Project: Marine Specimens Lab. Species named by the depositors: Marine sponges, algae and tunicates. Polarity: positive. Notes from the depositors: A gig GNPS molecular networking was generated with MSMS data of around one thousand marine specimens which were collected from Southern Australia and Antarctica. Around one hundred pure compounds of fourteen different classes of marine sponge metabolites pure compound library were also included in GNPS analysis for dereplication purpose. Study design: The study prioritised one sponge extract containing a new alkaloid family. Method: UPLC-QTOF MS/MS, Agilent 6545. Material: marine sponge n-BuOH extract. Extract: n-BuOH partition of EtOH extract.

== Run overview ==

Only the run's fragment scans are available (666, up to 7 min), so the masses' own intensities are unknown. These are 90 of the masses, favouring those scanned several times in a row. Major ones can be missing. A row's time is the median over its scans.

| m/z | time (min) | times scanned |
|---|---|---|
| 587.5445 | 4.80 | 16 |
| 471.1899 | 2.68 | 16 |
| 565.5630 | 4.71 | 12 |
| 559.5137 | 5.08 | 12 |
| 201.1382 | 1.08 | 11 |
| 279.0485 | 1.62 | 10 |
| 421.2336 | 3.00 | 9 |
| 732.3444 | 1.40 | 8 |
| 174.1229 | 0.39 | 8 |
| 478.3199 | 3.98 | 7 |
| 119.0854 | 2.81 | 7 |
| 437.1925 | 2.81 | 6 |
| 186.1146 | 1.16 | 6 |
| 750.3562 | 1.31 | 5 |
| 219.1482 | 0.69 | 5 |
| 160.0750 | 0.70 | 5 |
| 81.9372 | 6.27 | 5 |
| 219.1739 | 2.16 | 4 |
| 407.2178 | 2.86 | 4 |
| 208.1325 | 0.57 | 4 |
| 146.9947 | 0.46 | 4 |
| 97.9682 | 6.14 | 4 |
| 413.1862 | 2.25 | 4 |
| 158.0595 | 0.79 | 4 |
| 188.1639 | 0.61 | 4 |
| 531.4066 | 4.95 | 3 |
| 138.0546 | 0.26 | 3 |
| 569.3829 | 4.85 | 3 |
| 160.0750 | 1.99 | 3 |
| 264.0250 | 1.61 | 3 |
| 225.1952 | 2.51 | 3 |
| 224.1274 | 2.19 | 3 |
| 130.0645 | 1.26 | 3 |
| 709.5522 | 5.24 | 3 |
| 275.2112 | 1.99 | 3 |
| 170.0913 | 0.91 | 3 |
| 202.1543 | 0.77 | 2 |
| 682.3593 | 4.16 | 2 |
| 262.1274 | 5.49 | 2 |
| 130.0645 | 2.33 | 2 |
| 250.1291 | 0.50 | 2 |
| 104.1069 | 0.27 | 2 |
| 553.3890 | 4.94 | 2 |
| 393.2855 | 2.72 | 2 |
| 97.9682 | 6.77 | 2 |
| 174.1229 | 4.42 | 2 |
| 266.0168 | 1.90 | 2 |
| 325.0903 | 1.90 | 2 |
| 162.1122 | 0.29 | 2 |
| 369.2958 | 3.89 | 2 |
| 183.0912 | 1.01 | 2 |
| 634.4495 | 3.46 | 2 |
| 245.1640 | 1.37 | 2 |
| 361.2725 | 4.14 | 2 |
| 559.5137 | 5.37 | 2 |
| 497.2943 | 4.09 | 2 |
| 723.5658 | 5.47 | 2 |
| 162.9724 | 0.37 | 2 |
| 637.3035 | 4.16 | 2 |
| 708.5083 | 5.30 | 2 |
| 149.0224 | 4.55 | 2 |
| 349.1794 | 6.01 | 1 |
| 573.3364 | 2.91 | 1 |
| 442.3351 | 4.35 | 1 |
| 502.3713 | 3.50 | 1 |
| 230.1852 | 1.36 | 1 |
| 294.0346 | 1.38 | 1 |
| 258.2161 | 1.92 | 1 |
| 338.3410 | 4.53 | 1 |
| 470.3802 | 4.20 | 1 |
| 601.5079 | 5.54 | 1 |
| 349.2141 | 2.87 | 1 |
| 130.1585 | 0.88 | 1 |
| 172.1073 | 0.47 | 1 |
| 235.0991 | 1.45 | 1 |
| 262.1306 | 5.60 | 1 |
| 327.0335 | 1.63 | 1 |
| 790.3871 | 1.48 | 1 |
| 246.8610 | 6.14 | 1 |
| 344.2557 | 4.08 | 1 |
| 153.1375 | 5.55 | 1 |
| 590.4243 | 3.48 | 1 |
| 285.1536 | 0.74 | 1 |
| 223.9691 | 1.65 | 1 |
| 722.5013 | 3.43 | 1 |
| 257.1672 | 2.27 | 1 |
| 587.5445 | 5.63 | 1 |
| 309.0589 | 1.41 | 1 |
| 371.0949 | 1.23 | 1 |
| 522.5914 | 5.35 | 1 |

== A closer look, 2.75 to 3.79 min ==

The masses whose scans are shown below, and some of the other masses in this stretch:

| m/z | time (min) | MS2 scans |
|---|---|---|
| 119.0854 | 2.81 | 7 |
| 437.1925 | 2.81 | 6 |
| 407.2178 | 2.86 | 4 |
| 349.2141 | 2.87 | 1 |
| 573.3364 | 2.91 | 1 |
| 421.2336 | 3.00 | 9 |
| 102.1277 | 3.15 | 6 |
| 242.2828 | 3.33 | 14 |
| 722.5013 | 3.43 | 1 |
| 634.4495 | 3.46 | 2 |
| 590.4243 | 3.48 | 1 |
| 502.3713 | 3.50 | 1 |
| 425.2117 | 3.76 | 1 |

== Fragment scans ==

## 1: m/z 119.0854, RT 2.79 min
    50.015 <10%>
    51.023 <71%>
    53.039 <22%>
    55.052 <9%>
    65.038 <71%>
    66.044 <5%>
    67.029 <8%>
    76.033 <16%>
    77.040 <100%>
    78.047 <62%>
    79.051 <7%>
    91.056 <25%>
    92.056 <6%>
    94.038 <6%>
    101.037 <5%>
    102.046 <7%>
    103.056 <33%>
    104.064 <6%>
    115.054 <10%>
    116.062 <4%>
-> Assigned product ions: 103.056 C8H7+, 77.040 C6H5+, 65.038 C5H5+, 51.023 C4H3+. The ion is C9H11+.

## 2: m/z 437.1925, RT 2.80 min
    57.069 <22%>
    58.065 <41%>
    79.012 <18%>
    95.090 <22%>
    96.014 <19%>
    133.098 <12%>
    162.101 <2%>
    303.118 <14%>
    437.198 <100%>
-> By mass alone: 58.065 C3H8N+, 57.069 C4H9+. No confident formula. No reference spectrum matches.

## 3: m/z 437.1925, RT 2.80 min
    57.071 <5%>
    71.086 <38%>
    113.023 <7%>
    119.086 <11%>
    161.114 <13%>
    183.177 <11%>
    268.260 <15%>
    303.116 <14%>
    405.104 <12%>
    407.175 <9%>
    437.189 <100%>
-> [M+Na]+ of C24H30O6; best candidate, uncertain: Eplerenone, COC(=O)C1CC2=CC(=O)CCC2(C)C23OC2CC2(C)C(CCC24CCC(=O)O4)C13. This scan alone may not settle the call.
Possible structures for C24H30O6 [M+Na]+ (probability): 0.53 Eplerenone, COC(=O)C1CC2=CC(=O)CCC2(C)C23OC2CC2(C)C(CCC24CCC(=O)O4)C13; 0.47 not listed

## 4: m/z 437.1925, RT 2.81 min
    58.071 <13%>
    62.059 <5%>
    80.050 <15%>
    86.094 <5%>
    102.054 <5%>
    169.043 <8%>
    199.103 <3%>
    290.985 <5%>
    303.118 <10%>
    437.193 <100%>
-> Best ion formula, uncertain: C24H30NaO6+. This scan alone may not settle the call.

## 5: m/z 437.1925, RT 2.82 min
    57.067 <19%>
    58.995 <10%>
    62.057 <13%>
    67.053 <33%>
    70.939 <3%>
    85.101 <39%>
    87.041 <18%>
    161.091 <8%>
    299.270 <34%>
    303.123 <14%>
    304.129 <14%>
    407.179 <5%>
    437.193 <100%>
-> [M+Na]+ of C24H30O6; best candidate, uncertain: Eplerenone, COC(=O)C1CC2=CC(=O)CCC2(C)C23OC2CC2(C)C(CCC24CCC(=O)O4)C13. This scan alone may not settle the call.
Possible structures for C24H30O6 [M+Na]+ (probability): 0.53 Eplerenone, COC(=O)C1CC2=CC(=O)CCC2(C)C23OC2CC2(C)C(CCC24CCC(=O)O4)C13; 0.47 not listed

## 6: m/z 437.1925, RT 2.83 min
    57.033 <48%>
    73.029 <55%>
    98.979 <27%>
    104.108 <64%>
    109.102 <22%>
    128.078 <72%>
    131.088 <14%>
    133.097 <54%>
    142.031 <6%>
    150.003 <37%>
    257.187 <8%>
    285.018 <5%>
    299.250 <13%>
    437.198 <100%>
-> By mass alone: 109.102 C8H13+, 104.108 C5H14NO+, 73.029 C3H5O2+, 57.033 C3H5O+. No confident formula. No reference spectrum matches.

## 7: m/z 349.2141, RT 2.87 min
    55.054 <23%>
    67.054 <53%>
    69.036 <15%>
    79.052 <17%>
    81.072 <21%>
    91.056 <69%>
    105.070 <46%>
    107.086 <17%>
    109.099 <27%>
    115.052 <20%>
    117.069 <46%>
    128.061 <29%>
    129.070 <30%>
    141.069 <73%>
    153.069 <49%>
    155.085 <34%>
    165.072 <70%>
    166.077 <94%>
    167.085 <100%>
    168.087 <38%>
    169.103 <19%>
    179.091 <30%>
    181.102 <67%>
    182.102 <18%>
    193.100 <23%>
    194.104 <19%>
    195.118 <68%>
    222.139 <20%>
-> By mass alone: 129.070 C10H9+, 107.086 C8H11+, 105.070 C8H9+, 67.054 C5H7+, 55.054 C4H7+. No confident formula. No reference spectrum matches.

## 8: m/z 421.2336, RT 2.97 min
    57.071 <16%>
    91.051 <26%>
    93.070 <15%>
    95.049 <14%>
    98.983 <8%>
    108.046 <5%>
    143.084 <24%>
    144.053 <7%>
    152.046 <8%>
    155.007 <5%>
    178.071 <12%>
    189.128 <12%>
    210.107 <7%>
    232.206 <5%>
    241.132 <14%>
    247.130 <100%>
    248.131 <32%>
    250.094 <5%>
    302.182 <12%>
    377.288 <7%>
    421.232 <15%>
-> By mass alone: 93.070 C7H9+, 57.071 C4H9+. No confident formula. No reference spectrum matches.

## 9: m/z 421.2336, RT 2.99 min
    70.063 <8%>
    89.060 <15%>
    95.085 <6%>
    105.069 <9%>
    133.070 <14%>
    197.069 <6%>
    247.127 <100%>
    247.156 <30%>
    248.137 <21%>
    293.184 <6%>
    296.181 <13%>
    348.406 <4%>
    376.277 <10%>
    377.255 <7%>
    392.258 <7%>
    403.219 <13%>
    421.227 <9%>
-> By mass alone: 95.085 C7H11+, 89.060 C4H9O2+. No confident formula. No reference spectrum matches.

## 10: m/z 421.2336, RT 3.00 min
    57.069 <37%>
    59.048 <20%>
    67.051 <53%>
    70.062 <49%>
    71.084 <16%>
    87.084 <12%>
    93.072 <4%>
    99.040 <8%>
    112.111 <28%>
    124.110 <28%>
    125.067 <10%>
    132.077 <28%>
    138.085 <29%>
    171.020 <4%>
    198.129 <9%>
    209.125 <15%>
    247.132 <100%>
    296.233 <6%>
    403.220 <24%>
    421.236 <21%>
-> By mass alone: 112.111 C7H14N+, 71.084 C5H11+, 59.048 C3H7O+, 57.069 C4H9+. No confident formula. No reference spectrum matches.

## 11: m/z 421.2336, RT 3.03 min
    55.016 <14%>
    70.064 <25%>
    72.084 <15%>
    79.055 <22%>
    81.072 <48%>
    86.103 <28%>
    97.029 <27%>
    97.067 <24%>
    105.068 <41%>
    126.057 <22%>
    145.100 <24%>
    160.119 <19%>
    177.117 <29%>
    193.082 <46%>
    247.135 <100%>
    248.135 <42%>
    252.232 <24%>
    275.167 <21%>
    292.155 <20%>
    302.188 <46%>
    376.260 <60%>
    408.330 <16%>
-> By mass alone: 79.055 C6H7+, 70.064 C4H8N+, 55.016 C3H3O+. No confident formula. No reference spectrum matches.

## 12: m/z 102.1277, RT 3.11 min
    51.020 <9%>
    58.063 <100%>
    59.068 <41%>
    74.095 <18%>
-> Likely formula C6H15N ([M+H]+, ion C6H16N+). Some main peaks are unassigned, so the spectrum may be mixed.

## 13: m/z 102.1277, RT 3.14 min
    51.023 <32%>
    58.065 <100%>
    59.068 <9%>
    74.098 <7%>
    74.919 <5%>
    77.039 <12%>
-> Likely formula C6H15N ([M+H]+, ion C6H16N+).
Possible structures (probability): 0.41 Triethylamine, CCN(CC)CC as [M+H]+; 0.06 trimethyl(propyl)azanium, CCC[N+](C)(C)C as [M]+; 0.05 N,N-dimethylbutylamine, CCCCN(C)C as [M+H]+; 0.03 hexylamine, CCCCCCN as [M+H]+; 0.45 not listed

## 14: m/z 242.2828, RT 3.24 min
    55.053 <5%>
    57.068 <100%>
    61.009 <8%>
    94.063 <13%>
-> The ion is C16H36N+. This scan alone may not settle the call. Some main peaks are unassigned, so the spectrum may be mixed.

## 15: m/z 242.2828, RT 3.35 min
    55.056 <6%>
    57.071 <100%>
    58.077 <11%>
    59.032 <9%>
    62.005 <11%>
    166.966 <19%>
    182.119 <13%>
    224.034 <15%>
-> The ion is C16H36N+. This scan alone may not settle the call. Some main peaks are unassigned, so the spectrum may be mixed.

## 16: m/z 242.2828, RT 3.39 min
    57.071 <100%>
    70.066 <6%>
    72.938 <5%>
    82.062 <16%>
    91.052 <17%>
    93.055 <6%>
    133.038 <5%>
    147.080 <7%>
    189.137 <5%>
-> The ion is C16H36N+. This scan alone may not settle the call.

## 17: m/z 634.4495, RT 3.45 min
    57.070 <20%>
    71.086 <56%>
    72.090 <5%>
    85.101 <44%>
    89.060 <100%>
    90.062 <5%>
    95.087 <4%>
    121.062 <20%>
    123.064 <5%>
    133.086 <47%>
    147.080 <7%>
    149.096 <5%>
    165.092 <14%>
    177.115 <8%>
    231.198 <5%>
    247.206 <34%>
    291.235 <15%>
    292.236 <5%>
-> Fragments: 133.086 C6H13O3+, 89.060 C4H9O2+, 85.101 C6H13+, 71.086 C5H11+. Formula C33H60O10, ion [M+NH4]+. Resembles Nonoxynol-9 (CCCCCCCCCc1ccc(OCCOCCOCCOCCOCCOCCOCCOCCOCCO)cc1) but not peak for peak; possibly an isomer.

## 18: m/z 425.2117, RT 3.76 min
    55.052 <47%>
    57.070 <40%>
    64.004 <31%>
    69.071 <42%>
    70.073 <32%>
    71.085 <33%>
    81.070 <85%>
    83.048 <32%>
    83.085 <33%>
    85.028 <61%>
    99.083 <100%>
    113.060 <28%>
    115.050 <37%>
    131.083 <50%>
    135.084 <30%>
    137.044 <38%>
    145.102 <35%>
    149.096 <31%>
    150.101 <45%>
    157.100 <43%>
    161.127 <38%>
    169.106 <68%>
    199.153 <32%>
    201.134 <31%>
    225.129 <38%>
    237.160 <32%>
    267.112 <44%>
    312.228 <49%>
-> By mass alone: 83.085 C6H11+, 81.070 C6H9+, 71.085 C5H11+, 69.071 C5H9+, 57.070 C4H9+. No confident formula. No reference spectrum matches.

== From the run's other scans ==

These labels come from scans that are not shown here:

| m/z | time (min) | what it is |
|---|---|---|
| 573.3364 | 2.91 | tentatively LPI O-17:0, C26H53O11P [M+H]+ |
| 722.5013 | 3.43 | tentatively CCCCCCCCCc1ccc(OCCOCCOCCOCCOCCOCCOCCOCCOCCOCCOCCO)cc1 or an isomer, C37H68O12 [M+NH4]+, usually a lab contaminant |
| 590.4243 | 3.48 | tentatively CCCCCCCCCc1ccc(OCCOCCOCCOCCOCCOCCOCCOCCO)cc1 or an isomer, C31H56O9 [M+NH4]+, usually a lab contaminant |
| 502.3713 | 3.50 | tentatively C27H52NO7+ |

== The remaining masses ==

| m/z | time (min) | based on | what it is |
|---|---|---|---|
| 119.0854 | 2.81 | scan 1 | C9H11+ |
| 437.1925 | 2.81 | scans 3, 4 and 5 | tentatively Eplerenone, C24H30O6 [M+Na]+ |
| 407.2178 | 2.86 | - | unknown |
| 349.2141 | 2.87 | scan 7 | unknown |
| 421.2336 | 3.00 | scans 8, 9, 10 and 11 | unknown |
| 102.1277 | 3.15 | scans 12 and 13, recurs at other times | probably C6H15N [M+H]+ (the spectrum may be mixed) (perhaps background, or a peak's tail) |
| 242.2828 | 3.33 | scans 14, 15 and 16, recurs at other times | probably C16H36N+ (the spectrum may be mixed) (perhaps background, or a peak's tail) |
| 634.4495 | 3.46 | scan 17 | tentatively Nonoxynol-9 or an isomer, C33H60O10 [M+NH4]+, usually a lab contaminant |
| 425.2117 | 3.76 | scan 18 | unknown |